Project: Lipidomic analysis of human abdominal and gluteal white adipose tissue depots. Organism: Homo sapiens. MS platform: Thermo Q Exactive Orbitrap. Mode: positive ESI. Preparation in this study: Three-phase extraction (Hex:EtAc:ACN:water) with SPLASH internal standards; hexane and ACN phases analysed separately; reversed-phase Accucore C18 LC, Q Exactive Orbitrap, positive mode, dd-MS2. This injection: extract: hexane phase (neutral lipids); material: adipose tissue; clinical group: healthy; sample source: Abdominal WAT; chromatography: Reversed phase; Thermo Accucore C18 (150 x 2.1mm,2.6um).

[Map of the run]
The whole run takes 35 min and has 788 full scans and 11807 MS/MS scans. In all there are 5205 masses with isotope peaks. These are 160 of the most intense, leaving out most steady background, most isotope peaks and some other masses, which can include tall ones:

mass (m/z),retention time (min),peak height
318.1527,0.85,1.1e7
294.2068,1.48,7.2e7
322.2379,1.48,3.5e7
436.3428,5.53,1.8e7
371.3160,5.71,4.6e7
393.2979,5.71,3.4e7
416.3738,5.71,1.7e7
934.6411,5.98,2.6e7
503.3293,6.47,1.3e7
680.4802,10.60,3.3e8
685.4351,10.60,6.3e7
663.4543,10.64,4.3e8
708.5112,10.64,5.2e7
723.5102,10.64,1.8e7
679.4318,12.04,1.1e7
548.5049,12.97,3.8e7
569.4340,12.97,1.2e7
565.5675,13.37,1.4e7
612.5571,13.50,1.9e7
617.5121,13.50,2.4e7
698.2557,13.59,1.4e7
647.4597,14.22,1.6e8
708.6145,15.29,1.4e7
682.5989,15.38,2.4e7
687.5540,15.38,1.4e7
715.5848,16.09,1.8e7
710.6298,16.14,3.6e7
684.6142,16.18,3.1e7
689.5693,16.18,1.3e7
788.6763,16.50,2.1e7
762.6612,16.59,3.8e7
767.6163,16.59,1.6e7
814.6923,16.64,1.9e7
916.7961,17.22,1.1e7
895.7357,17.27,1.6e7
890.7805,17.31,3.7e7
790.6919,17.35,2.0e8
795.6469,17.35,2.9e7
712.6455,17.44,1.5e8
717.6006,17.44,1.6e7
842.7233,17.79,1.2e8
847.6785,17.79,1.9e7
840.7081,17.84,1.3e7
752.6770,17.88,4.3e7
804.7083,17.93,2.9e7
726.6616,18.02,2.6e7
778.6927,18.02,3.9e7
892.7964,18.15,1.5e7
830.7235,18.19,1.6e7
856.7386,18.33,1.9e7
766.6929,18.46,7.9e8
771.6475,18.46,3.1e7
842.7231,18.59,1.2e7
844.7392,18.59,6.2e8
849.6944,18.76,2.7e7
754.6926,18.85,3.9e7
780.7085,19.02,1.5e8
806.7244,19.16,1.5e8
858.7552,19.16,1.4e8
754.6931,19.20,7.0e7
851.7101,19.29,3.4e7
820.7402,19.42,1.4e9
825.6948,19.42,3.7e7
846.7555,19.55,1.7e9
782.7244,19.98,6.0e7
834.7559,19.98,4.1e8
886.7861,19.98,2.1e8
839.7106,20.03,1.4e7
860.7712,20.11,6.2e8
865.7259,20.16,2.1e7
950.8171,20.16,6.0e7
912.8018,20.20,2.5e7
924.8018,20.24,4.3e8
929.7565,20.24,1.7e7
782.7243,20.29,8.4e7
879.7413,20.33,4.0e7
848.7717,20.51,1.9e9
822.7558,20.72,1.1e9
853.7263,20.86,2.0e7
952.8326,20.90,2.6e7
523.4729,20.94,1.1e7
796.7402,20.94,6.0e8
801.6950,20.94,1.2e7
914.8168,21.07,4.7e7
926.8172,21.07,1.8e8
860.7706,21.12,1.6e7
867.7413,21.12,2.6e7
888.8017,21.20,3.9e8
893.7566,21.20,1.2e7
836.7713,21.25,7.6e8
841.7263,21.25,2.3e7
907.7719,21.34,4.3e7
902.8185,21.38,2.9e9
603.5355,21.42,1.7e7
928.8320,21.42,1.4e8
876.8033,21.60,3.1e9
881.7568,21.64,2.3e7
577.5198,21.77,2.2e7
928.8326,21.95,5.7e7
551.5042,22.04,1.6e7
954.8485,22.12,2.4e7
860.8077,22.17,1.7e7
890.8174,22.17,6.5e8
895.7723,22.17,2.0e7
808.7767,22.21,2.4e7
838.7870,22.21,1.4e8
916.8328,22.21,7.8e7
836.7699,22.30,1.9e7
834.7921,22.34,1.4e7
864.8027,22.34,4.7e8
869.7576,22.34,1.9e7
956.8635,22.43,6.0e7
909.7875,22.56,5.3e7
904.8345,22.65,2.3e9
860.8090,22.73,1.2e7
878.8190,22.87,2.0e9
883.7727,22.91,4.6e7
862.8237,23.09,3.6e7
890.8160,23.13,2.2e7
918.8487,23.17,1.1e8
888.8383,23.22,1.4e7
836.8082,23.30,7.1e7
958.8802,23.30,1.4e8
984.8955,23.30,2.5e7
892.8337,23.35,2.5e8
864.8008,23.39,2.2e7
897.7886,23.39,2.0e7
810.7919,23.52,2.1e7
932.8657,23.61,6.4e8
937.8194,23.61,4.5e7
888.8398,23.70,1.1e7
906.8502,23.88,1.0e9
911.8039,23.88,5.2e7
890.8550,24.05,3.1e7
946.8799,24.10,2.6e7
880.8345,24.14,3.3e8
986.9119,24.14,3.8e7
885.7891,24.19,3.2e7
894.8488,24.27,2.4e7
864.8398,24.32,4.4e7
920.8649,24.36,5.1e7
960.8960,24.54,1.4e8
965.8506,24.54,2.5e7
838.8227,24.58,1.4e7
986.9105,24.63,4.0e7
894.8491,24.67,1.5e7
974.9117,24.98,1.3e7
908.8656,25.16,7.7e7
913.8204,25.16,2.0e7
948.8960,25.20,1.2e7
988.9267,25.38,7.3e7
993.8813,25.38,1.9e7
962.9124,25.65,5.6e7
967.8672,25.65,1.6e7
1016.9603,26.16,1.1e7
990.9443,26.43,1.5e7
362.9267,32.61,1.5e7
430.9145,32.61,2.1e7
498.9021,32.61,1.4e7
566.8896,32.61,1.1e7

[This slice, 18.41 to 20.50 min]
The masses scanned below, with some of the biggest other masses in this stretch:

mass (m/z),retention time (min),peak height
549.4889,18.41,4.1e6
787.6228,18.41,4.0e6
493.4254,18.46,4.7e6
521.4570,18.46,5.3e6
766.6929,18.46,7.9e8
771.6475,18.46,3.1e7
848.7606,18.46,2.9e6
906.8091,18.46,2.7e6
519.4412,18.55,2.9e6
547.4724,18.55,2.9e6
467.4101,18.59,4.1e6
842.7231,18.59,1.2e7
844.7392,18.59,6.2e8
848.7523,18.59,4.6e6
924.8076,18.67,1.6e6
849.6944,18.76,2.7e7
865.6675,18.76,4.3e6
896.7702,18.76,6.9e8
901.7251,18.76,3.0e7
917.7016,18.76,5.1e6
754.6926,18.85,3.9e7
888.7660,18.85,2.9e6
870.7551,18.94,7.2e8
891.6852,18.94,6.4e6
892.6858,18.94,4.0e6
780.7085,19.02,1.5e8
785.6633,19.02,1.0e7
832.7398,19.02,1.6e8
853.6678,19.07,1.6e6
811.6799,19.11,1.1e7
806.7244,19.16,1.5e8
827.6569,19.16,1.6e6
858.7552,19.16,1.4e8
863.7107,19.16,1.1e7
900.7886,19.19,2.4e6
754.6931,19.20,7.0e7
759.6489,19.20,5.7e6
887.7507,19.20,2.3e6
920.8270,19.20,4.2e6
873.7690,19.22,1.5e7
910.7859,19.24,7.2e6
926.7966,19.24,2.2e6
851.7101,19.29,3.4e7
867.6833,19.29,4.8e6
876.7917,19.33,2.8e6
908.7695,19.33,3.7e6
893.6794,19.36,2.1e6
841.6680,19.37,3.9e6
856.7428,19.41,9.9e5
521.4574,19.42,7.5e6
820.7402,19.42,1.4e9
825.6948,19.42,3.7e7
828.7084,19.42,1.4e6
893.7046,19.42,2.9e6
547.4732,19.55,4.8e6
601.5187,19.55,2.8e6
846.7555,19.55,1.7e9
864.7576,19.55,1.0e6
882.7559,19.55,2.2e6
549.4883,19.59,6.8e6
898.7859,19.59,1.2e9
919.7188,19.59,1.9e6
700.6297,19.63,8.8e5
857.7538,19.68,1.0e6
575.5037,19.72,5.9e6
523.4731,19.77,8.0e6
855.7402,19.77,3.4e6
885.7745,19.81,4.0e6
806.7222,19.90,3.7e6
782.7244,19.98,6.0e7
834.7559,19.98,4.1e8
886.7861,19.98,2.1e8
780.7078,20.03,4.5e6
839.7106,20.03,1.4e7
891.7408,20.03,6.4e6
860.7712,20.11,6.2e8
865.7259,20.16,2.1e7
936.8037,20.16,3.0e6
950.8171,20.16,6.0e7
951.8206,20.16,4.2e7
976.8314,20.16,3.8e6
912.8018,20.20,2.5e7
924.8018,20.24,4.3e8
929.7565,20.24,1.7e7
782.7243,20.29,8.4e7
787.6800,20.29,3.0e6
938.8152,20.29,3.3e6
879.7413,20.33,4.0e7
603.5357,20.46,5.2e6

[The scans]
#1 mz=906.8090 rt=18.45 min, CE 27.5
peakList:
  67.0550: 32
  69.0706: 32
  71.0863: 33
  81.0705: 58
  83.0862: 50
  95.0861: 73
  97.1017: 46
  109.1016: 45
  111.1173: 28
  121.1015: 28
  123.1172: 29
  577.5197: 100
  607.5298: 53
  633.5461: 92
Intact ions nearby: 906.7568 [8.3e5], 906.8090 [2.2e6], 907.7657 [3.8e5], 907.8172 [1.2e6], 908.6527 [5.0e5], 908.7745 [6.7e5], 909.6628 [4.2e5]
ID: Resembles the [M+NH4]+ spectrum of TG 52:1 (m/z 878.8171); the precursor differs by +CO. 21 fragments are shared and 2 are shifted. Formula C56H104O7, [M+NH4]+. Treat the relationship as a lead only.
Peaks:
633.5461 C40H73O5+
577.5197 C37H69O4+
111.1173 C8H15+
109.1016 C8H13+
97.1017 C7H13+
95.0861 C7H11+
83.0862 C6H11+
81.0705 C6H9+
71.0863 C5H11+
69.0706 C5H9+
67.0550 C5H7+

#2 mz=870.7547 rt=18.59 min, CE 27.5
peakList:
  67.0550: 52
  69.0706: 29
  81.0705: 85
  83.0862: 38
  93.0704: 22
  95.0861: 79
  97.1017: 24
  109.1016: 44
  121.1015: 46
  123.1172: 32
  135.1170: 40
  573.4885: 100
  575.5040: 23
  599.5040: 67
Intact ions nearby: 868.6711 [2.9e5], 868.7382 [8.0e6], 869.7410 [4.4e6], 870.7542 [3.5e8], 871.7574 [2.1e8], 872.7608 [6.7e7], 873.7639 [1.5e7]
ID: Lipid: TG 52:5 (C55H96O6, [M+NH4]+).
Peaks:
599.5040 C39H67O4+
575.5040 C37H67O4+
573.4885 C37H65O4+
109.1016 C8H13+
97.1017 C7H13+
95.0861 C7H11+
93.0704 C7H9+
83.0862 C6H11+
81.0705 C6H9+
69.0706 C5H9+
67.0550 C5H7+

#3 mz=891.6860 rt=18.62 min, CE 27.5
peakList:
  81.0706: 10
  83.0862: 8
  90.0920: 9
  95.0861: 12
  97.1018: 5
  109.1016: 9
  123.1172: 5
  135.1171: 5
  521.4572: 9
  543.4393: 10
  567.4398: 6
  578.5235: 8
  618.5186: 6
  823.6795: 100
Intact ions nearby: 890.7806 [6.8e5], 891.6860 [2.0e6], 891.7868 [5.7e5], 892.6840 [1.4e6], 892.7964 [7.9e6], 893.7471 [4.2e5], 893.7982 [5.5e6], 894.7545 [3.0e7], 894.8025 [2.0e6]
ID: Appears at about the same time as scan 2, and together they fit one molecule, C55H96O6, as [M+NH4]+ there and [M+K]+ here. That would make the ion C55H96KO6+.

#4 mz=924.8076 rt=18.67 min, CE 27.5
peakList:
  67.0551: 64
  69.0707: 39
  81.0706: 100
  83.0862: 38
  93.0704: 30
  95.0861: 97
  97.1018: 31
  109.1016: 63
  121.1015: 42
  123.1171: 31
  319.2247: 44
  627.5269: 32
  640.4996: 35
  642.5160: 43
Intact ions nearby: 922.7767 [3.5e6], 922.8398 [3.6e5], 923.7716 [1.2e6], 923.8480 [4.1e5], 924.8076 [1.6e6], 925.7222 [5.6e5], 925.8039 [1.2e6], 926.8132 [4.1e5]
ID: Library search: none. No formula scored well. Small ions: 109.1016 C8H13+, 97.1018 C7H13+, 95.0861 C7H11+, 93.0704 C7H9+, 83.0862 C6H11+, 81.0706 C6H9+, 69.0707 C5H9+, 67.0551 C5H7+.

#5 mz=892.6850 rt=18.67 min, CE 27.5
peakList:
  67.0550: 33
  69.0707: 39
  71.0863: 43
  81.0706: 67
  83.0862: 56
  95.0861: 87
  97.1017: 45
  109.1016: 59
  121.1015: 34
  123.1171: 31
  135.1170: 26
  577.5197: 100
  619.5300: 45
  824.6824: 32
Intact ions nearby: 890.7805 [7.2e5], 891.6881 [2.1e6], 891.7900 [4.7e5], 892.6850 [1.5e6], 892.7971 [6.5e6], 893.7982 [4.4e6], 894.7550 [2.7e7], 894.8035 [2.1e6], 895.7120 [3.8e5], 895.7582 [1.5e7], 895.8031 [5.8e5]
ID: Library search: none. No formula scored well. Small ions: 109.1016 C8H13+, 97.1017 C7H13+, 95.0861 C7H11+, 83.0862 C6H11+, 81.0706 C6H9+, 71.0863 C5H11+, 69.0707 C5H9+, 67.0550 C5H7+. The spectrum may be mixed.

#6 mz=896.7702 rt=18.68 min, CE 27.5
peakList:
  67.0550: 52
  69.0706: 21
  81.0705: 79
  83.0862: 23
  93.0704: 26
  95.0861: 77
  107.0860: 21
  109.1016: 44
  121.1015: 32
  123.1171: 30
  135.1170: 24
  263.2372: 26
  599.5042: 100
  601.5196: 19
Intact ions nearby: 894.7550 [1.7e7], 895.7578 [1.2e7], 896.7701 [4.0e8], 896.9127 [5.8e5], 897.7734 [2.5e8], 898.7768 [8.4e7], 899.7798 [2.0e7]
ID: Level 3: TG 54:6 | C57H98O6 | [M+NH4]+. Sum composition; the individual chains are not resolved.
Peaks:
601.5196 C39H69O4+
599.5042 C39H67O4+
109.1016 C8H13+
107.0860 C8H11+
95.0861 C7H11+
93.0704 C7H9+
83.0862 C6H11+
81.0705 C6H9+
69.0706 C5H9+
67.0550 C5H7+

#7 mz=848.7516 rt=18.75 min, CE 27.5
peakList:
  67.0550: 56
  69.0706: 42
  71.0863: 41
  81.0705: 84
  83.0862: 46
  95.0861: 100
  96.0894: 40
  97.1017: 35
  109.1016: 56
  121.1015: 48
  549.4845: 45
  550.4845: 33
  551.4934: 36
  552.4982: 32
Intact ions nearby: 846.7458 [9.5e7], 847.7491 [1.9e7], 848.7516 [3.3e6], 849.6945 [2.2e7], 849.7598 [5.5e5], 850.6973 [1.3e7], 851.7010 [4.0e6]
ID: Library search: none. No formula scored well. Small ions: 109.1016 C8H13+, 97.1017 C7H13+, 95.0861 C7H11+, 83.0862 C6H11+, 81.0705 C6H9+, 71.0863 C5H11+, 69.0706 C5H9+, 67.0550 C5H7+.

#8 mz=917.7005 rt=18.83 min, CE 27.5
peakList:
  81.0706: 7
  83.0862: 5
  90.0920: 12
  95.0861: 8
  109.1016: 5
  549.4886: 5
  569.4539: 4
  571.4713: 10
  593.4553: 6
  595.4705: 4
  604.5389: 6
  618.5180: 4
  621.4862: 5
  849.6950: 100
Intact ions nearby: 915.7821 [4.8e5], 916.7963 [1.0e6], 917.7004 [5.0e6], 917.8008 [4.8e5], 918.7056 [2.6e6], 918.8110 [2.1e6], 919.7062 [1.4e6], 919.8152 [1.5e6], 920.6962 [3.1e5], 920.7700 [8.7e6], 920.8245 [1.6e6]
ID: Comes out with scan 6, and the two masses fit one molecule, C57H98O6, as [M+NH4]+ there and [M+K]+ here. So this ion is probably C57H98KO6+.

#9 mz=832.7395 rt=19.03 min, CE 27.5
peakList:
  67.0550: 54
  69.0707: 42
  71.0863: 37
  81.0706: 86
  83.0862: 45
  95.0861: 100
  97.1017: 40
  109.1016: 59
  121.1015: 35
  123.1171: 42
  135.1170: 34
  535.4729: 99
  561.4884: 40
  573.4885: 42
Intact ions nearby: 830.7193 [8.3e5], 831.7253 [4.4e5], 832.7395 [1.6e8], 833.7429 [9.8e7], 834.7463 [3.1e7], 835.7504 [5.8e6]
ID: triacylglycerol; TG 49:3; C52H94O6; [M+NH4]+.
Peaks:
573.4885 C37H65O4+
561.4884 C36H65O4+
535.4729 C34H63O4+
109.1016 C8H13+
97.1017 C7H13+
95.0861 C7H11+
83.0862 C6H11+
81.0706 C6H9+
71.0863 C5H11+
69.0707 C5H9+
67.0550 C5H7+

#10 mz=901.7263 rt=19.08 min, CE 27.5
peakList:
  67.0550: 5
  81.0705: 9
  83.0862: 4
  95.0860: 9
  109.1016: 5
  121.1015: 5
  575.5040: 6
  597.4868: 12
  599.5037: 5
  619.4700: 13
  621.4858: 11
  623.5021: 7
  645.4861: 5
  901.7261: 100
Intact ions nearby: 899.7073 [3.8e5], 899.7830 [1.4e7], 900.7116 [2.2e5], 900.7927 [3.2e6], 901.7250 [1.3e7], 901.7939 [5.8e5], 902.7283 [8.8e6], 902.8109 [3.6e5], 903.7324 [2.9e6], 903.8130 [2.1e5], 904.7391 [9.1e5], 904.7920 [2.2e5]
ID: This mass peaks at the same time as that of scan 6, and together they fit one molecule, C57H98O6, as [M+NH4]+ there and [M+Na]+ here. That would make the ion C57H98NaO6+.
Peaks:
901.7261 precursor
645.4861 C41H66NaO4+
623.5021 C39H68NaO4+
599.5037 C37H68NaO4+
597.4868 C37H66NaO4+
109.1016 C8H13+
95.0860 C7H11+
83.0862 C6H11+
81.0705 C6H9+
67.0550 C5H7+

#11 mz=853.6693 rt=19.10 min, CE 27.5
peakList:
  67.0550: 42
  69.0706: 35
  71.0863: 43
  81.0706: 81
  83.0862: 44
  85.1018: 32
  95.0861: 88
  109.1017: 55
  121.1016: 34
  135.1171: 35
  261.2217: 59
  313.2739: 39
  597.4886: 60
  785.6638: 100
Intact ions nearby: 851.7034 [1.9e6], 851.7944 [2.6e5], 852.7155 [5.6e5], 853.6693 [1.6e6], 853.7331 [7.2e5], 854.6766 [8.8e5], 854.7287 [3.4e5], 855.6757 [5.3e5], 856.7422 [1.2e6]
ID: Comes out with scan 9, and the two masses fit one molecule, C52H94O6, as [M+NH4]+ there and [M+K]+ here. That would make the ion C52H94KO6+.
Peaks:
261.2217 C18H29O+
109.1017 C8H13+
95.0861 C7H11+
85.1018 C6H13+
83.0862 C6H11+
81.0706 C6H9+
71.0863 C5H11+
69.0706 C5H9+
67.0550 C5H7+

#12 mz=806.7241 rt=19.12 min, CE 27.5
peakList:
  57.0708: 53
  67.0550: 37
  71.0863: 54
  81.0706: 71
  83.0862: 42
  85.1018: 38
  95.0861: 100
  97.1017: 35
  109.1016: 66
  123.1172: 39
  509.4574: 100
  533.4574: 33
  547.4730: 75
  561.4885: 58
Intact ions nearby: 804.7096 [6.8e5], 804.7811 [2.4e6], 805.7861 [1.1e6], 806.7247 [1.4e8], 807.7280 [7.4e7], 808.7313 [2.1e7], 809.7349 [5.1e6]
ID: [M+NH4]+ of TG 47:2, C50H92O6 (rule-based lipid annotation).
Peaks:
561.4885 C36H65O4+
547.4730 C35H63O4+
533.4574 C34H61O4+
509.4574 C32H61O4+
109.1016 C8H13+
97.1017 C7H13+
95.0861 C7H11+
85.1018 C6H13+
83.0862 C6H11+
81.0706 C6H9+
71.0863 C5H11+
67.0550 C5H7+
57.0708 C4H9+

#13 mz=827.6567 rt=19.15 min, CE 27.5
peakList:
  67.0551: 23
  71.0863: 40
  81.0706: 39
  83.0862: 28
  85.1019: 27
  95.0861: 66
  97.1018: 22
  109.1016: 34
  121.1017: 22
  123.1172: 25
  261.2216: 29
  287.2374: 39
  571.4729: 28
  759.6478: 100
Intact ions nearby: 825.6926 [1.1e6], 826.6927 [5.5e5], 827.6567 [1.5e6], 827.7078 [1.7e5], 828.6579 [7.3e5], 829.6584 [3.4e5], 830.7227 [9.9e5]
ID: Comes out with scan 12, and together they fit one molecule, C50H92O6, as [M+NH4]+ there and [M+K]+ here. So this ion is probably C50H92KO6+.
Peaks:
571.4729 C37H63O4+
287.2374 C20H31O+
261.2216 C18H29O+
109.1016 C8H13+
97.1018 C7H13+
95.0861 C7H11+
85.1019 C6H13+
83.0862 C6H11+
81.0706 C6H9+
71.0863 C5H11+
67.0551 C5H7+

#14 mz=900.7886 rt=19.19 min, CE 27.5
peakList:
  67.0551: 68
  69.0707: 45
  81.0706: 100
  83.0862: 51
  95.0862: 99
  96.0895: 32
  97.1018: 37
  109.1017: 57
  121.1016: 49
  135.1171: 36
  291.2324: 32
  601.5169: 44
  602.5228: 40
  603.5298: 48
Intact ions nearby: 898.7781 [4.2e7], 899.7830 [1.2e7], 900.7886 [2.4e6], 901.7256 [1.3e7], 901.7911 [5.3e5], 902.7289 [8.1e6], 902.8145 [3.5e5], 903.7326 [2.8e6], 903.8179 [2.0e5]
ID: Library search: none. No formula scored well. Small ions: 109.1017 C8H13+, 97.1018 C7H13+, 95.0862 C7H11+, 83.0862 C6H11+, 81.0706 C6H9+, 69.0707 C5H9+, 67.0551 C5H7+.

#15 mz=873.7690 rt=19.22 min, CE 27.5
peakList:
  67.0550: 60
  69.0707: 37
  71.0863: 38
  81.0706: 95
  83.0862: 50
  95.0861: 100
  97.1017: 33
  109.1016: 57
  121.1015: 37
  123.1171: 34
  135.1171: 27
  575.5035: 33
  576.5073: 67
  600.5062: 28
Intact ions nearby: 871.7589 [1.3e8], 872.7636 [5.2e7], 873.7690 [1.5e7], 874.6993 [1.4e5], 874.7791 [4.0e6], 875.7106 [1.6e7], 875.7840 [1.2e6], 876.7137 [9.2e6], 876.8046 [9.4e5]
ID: Best ion formula, uncertain: C54H101N2O6+. This ion alone may not settle the call. (p = 0.89).
Peaks:
575.5035 C32H67N2O6+
109.1016 C8H13+
97.1017 C7H13+
95.0861 C7H11+
83.0862 C6H11+
81.0706 C6H9+
71.0863 C5H11+
69.0707 C5H9+
67.0550 C5H7+

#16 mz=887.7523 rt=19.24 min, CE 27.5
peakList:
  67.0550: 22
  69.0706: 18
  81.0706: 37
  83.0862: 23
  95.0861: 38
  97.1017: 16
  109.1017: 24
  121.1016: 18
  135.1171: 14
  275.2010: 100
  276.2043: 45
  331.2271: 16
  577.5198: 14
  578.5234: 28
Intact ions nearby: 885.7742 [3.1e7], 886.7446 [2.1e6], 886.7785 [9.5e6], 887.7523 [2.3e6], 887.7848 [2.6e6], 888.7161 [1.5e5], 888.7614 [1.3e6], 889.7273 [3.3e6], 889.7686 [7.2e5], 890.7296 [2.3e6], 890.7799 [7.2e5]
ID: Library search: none. No formula scored well. Small ions: 109.1017 C8H13+, 97.1017 C7H13+, 95.0861 C7H11+, 83.0862 C6H11+, 81.0706 C6H9+, 69.0706 C5H9+, 67.0550 C5H7+. The spectrum may be mixed.

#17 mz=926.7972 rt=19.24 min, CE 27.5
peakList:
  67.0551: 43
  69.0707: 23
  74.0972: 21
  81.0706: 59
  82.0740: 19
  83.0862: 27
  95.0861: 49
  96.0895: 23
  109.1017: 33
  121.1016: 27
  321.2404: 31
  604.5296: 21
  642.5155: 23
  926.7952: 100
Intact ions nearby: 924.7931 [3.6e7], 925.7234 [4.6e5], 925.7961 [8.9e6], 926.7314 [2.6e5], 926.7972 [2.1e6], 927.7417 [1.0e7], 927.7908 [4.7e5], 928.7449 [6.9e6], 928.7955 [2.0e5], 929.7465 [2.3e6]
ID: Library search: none. No formula scored well. Small ions: 109.1017 C8H13+, 95.0861 C7H11+, 83.0862 C6H11+, 81.0706 C6H9+, 74.0972 C4H12N+, 69.0707 C5H9+, 67.0551 C5H7+.

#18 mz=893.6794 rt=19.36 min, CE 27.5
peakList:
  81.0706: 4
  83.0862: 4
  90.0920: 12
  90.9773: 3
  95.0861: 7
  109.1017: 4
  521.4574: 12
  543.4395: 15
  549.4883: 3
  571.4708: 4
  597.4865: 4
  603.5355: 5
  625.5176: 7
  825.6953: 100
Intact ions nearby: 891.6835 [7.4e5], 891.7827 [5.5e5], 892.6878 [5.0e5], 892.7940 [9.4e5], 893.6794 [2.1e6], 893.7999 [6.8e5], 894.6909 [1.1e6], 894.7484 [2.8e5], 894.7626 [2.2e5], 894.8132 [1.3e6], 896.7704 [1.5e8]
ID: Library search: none. No formula scored well. Small ions: 95.0861 C7H11+, 90.0920 C4H12NO+.

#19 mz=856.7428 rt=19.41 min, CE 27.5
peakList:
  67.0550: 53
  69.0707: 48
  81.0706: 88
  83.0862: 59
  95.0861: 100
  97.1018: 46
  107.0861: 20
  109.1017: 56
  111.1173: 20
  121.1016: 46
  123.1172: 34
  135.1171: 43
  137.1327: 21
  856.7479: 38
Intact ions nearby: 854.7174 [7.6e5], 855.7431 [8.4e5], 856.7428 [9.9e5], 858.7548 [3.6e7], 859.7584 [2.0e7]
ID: Best ion formula, uncertain: C54H98NO6+.
Peaks:
856.7479 precursor
137.1327 C10H17+
111.1173 C8H15+
109.1017 C8H13+
107.0861 C8H11+
97.1018 C7H13+
95.0861 C7H11+
83.0862 C6H11+
81.0706 C6H9+
69.0707 C5H9+
67.0550 C5H7+

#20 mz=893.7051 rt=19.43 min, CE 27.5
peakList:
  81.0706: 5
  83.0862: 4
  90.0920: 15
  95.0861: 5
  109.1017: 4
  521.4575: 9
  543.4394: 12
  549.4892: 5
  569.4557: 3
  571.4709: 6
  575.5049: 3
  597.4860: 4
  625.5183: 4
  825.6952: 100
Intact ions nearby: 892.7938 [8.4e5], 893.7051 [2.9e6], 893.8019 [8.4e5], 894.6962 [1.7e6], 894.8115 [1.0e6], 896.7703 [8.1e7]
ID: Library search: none. No formula scored well. Small ions: 95.0861 C7H11+, 90.0920 C4H12NO+.

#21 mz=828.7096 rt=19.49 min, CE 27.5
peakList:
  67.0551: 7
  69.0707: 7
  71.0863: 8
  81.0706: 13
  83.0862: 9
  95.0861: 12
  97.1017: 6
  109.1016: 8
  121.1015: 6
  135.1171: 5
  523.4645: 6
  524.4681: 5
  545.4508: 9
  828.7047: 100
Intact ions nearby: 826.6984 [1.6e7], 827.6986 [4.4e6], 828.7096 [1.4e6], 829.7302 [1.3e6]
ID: Best ion formula, uncertain: C50H95NNaO6+. This ion alone may not settle the call. (p = 0.83).
Peaks:
828.7047 precursor
109.1016 C8H13+
97.1017 C7H13+
95.0861 C7H11+
83.0862 C6H11+
81.0706 C6H9+
71.0863 C5H11+
69.0707 C5H9+
67.0551 C5H7+

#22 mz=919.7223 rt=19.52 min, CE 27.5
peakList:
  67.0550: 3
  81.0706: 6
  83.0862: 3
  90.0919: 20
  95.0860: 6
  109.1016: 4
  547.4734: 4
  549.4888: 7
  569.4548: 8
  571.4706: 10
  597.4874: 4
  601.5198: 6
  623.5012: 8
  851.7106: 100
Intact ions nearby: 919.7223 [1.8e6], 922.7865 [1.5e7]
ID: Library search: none. No formula scored well. Small ions: 95.0860 C7H11+, 90.0919 C4H12NO+, 81.0706 C6H9+.

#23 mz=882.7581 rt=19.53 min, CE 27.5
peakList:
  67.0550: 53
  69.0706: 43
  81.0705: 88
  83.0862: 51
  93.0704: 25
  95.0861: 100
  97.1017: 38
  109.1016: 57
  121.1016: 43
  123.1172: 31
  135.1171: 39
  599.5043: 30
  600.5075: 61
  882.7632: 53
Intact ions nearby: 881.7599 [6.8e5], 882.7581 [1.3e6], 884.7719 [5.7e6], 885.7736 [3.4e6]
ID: Likely formula C56H96O6 ([M+NH4]+, ion C56H100NO6+). (p = 0.80). Likely class: Glycerolipids.
Peaks:
882.7632 precursor
599.5043 C39H67O4+
109.1016 C8H13+
97.1017 C7H13+
95.0861 C7H11+
93.0704 C7H9+
83.0862 C6H11+
81.0705 C6H9+
69.0706 C5H9+
67.0550 C5H7+

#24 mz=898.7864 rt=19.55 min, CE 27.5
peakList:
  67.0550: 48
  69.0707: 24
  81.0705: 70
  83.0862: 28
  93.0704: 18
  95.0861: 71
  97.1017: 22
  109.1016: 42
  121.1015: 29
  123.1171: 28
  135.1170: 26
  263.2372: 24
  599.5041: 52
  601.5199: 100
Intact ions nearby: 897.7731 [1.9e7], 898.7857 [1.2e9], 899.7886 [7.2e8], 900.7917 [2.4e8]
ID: triacylglycerol; TG 54:5; C57H100O6; [M+NH4]+.
Peaks:
601.5199 C39H69O4+
599.5041 C39H67O4+
263.2372 C18H31O+
109.1016 C8H13+
97.1017 C7H13+
95.0861 C7H11+
93.0704 C7H9+
83.0862 C6H11+
81.0705 C6H9+
69.0707 C5H9+
67.0550 C5H7+

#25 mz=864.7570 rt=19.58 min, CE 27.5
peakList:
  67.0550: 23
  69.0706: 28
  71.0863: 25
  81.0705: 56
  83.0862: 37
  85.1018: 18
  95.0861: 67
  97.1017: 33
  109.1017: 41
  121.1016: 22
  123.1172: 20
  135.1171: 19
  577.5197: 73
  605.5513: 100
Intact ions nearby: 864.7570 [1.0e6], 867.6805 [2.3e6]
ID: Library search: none. No formula scored well. Small ions: 109.1017 C8H13+, 97.1017 C7H13+, 95.0861 C7H11+, 85.1018 C6H13+, 83.0862 C6H11+, 81.0705 C6H9+, 71.0863 C5H11+, 69.0706 C5H9+, 67.0550 C5H7+.

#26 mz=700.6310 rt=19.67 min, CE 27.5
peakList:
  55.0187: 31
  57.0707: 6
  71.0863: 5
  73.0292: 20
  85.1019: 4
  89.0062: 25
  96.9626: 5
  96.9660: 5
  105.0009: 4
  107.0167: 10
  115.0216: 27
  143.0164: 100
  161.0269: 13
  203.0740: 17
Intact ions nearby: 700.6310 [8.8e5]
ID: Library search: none. No formula scored well. Small ions: 73.0292 C3H5O2+, 71.0863 C5H11+, 57.0707 C4H9+, 55.0187 C3H3O+.

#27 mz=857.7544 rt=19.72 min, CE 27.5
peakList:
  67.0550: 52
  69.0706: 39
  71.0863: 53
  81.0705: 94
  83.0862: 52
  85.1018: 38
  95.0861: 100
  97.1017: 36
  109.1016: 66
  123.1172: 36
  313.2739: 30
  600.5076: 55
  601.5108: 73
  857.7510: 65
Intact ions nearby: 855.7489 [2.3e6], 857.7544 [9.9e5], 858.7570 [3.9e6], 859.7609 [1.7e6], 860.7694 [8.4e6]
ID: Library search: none. No formula scored well. Small ions: 109.1016 C8H13+, 97.1017 C7H13+, 95.0861 C7H11+, 85.1018 C6H13+, 83.0862 C6H11+, 81.0705 C6H9+, 71.0863 C5H11+, 69.0706 C5H9+, 67.0550 C5H7+.

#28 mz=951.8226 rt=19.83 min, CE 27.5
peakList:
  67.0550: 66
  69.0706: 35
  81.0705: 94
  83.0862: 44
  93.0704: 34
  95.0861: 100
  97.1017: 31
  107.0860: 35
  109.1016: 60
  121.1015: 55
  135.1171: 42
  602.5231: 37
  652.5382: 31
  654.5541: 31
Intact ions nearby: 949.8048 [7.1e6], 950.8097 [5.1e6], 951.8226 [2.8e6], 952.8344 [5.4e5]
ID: Best ion formula, uncertain: C61H108NO6+.

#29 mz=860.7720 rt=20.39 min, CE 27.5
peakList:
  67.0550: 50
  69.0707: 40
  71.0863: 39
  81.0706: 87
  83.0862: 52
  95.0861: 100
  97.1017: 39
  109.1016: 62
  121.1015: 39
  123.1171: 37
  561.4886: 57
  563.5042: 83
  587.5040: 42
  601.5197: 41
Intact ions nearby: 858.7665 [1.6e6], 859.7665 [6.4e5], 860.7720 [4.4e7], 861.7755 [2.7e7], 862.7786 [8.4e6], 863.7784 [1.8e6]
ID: Level 3: TG 51:3 | C54H98O6 | [M+NH4]+. Sum composition; the individual chains are not resolved.
Peaks:
601.5197 C39H69O4+
587.5040 C38H67O4+
563.5042 C36H67O4+
561.4886 C36H65O4+
109.1016 C8H13+
97.1017 C7H13+
95.0861 C7H11+
83.0862 C6H11+
81.0706 C6H9+
71.0863 C5H11+
69.0707 C5H9+
67.0550 C5H7+

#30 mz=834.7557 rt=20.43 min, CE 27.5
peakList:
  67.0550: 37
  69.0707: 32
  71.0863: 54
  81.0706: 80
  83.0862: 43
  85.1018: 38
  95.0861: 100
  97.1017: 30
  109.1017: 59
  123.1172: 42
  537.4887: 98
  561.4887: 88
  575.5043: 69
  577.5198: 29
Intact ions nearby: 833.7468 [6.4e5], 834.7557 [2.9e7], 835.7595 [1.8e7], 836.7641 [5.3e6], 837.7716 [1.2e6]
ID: Level 3: TG 49:2 | C52H96O6 | [M+NH4]+.
Peaks:
577.5198 C37H69O4+
575.5043 C37H67O4+
561.4887 C36H65O4+
537.4887 C34H65O4+
109.1017 C8H13+
97.1017 C7H13+
95.0861 C7H11+
85.1018 C6H13+
83.0862 C6H11+
81.0706 C6H9+
71.0863 C5H11+
69.0707 C5H9+
67.0550 C5H7+

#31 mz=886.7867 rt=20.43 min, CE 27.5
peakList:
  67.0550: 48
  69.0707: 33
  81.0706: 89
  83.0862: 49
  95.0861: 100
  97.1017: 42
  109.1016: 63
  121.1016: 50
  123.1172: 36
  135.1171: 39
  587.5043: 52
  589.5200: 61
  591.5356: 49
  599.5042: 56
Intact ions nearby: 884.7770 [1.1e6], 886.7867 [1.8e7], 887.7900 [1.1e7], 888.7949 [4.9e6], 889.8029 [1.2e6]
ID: triacylglycerol; TG 53:4; C56H100O6; [M+NH4]+.
Peaks:
599.5042 C39H67O4+
591.5356 C38H71O4+
589.5200 C38H69O4+
587.5043 C38H67O4+
109.1016 C8H13+
97.1017 C7H13+
95.0861 C7H11+
83.0862 C6H11+
81.0706 C6H9+
69.0707 C5H9+
67.0550 C5H7+

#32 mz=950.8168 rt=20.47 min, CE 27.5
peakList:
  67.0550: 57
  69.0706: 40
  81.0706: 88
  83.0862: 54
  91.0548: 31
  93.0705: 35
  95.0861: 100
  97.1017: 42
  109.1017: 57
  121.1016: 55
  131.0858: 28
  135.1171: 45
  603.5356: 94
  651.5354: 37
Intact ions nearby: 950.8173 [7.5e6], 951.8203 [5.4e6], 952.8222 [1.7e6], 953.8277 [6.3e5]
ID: Best ion formula, uncertain: C61H108NO6+.
Peaks:
651.5354 C43H71O4+
603.5356 C39H71O4+
131.0858 C10H11+
109.1017 C8H13+
97.1017 C7H13+
95.0861 C7H11+
93.0705 C7H9+
91.0548 C7H7+
83.0862 C6H11+
81.0706 C6H9+
69.0706 C5H9+
67.0550 C5H7+

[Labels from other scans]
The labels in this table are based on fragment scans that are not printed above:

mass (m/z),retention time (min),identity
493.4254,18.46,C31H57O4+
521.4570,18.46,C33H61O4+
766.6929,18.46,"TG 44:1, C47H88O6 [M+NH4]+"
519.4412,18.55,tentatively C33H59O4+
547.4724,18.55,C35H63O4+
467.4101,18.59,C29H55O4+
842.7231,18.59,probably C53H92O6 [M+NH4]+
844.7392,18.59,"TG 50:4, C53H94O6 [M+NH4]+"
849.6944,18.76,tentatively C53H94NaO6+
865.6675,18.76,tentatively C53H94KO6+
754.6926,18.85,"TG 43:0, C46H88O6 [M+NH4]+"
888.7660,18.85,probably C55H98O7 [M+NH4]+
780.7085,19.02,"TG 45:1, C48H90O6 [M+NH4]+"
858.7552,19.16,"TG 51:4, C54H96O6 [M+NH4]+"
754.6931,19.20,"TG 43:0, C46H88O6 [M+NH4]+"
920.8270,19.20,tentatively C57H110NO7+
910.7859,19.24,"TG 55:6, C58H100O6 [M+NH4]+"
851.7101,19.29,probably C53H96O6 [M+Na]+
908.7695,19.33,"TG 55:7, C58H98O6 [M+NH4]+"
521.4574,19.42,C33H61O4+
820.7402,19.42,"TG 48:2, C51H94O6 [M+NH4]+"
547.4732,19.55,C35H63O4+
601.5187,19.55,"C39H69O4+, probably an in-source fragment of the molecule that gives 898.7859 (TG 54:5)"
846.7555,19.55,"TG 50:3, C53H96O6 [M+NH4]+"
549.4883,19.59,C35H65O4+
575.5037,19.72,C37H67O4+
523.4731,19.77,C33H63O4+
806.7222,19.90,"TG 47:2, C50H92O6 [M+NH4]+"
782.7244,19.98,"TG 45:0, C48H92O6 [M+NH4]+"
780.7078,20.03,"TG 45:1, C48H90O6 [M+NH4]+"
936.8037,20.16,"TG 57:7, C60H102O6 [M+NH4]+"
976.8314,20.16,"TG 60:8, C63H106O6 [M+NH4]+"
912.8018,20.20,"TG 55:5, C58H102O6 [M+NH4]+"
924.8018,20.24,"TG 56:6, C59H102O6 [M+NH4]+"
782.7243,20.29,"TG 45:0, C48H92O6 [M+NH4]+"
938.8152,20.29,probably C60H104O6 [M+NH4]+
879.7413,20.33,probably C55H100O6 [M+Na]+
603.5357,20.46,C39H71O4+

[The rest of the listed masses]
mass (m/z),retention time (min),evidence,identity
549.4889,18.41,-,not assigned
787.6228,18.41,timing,probably [M+K]+ of the molecule that gives 766.6929 (TG 44:1)
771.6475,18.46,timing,probably [M+Na]+ of the molecule that gives 766.6929 (TG 44:1)
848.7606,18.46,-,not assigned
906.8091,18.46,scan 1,probably C56H104O7 [M+NH4]+
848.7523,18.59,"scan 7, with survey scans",probably an isotope peak of 844.7392
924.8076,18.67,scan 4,not assigned
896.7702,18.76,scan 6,"TG 54:6, C57H98O6 [M+NH4]+"
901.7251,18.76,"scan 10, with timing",probably [M+Na]+ of the molecule that gives 896.7702 (TG 54:6)
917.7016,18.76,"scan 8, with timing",probably [M+K]+ of the molecule that gives 896.7702 (TG 54:6)
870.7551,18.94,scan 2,"TG 52:5, C55H96O6 [M+NH4]+"
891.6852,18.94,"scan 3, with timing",probably [M+K]+ of the molecule that gives 870.7551 (TG 52:5)
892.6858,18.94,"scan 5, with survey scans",probably an isotope peak of 891.6852
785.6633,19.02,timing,probably [M+Na]+ of the molecule that gives 780.7085 (TG 45:1)
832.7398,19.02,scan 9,"TG 49:3, C52H94O6 [M+NH4]+"
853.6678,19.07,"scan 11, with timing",probably [M+K]+ of the molecule that gives 832.7398 (TG 49:3)
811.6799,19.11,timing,probably [M+Na]+ of the molecule that gives 806.7244 (TG 47:2)
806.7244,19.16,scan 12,"TG 47:2, C50H92O6 [M+NH4]+"
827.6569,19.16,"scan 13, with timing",probably [M+K]+ of the molecule that gives 806.7244 (TG 47:2)
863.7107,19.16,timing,probably [M+Na]+ of the molecule that gives 858.7552 (TG 51:4)
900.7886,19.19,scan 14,not assigned
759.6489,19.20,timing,probably [M+Na]+ of the molecule that gives 754.6931 (TG 43:0)
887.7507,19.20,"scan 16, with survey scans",probably an isotope peak of 886.7454
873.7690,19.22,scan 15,tentatively C54H101N2O6+
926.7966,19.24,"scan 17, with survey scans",probably an isotope peak of 922.7863
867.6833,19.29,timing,probably [M+K]+ of the molecule that gives 851.7101 (C53H96O6)
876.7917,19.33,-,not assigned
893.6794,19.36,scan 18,not assigned
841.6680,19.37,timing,probably [M+K]+ of the molecule that gives 820.7402 (TG 48:2)
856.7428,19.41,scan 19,tentatively C54H98NO6+
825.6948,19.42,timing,probably [M+Na]+ of the molecule that gives 820.7402 (TG 48:2)
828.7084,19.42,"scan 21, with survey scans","probably an isotope peak of 825.6948, and not the ion that its scan alone suggests"
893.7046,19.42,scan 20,not assigned
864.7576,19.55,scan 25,not assigned
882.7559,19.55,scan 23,probably C56H96O6 [M+NH4]+
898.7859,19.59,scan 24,"TG 54:5, C57H100O6 [M+NH4]+"
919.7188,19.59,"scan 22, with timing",probably [M+K]+ of the molecule that gives 898.7859 (TG 54:5)
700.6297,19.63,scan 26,not assigned
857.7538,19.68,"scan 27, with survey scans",probably an isotope peak of 855.7402
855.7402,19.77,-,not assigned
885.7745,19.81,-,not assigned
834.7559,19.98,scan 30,"TG 49:2, C52H96O6 [M+NH4]+"
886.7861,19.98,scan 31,"TG 53:4, C56H100O6 [M+NH4]+"
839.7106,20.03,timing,probably [M+Na]+ of the molecule that gives 834.7559 (TG 49:2)
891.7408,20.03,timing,probably [M+Na]+ of the molecule that gives 886.7861 (TG 53:4)
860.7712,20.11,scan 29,"TG 51:3, C54H98O6 [M+NH4]+"
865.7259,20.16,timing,probably [M+Na]+ of the molecule that gives 860.7712 (TG 51:3)
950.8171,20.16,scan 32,tentatively C61H108NO6+
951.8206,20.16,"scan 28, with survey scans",probably an isotope peak of 950.8171
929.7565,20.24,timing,probably [M+Na]+ of the molecule that gives 924.8018 (TG 56:6)
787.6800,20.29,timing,probably [M+Na]+ of the molecule that gives 782.7243 (TG 45:0)

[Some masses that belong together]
- At 18.46 min, 3 masses probably come from one molecule, TG 44:1 (C47H88O6): 766.6929 [M+NH4]+, 771.6475 [M+Na]+ and 787.6228 [M+K]+.
- At 18.76 min, 3 masses probably come from one molecule, TG 54:6 (C57H98O6): 896.7702 [M+NH4]+, 901.7251 [M+Na]+ and 917.7016 [M+K]+.
- At 18.94 min, 2 masses probably come from one molecule, TG 52:5 (C55H96O6): 870.7551 [M+NH4]+ and 891.6852 [M+K]+.
- At 19.02 min, 2 masses probably come from one molecule, TG 49:3 (C52H94O6): 832.7398 [M+NH4]+ and 853.6678 [M+K]+.
- At 19.02 min, 2 masses probably come from one molecule, TG 45:1 (C48H90O6): 780.7085 [M+NH4]+ and 785.6633 [M+Na]+.
- At 19.16 min, 3 masses probably come from one molecule, TG 47:2 (C50H92O6): 806.7244 [M+NH4]+, 811.6799 [M+Na]+ and 827.6569 [M+K]+.
- At 19.16 min, 2 masses probably come from one molecule, TG 51:4 (C54H96O6): 858.7552 [M+NH4]+ and 863.7107 [M+Na]+.
- At 19.20 min, 2 masses probably come from one molecule, TG 43:0 (C46H88O6): 754.6931 [M+NH4]+ and 759.6489 [M+Na]+.
- At 19.29 min, 2 masses probably come from one molecule, C53H96O6: 851.7101 [M+Na]+ and 867.6833 [M+K]+.
- At 19.42 min, 3 masses probably come from one molecule, TG 48:2 (C51H94O6): 820.7402 [M+NH4]+, 825.6948 [M+Na]+ and 841.6680 [M+K]+.
- At 19.59 min, 3 masses probably come from one molecule, TG 54:5 (C57H100O6): 898.7859 [M+NH4]+, 919.7188 [M+K]+ and 601.5187 fragment.
- At 19.98 min, 2 masses probably come from one molecule, TG 49:2 (C52H96O6): 834.7559 [M+NH4]+ and 839.7106 [M+Na]+.
- At 19.98 min, 2 masses probably come from one molecule, TG 53:4 (C56H100O6): 886.7861 [M+NH4]+ and 891.7408 [M+Na]+.
- At 20.11 min, 2 masses probably come from one molecule, TG 51:3 (C54H98O6): 860.7712 [M+NH4]+ and 865.7259 [M+Na]+.
- At 20.24 min, 2 masses probably come from one molecule, TG 56:6 (C59H102O6): 924.8018 [M+NH4]+ and 929.7565 [M+Na]+.
- At 20.29 min, 2 masses probably come from one molecule, TG 45:0 (C48H92O6): 782.7243 [M+NH4]+ and 787.6800 [M+Na]+.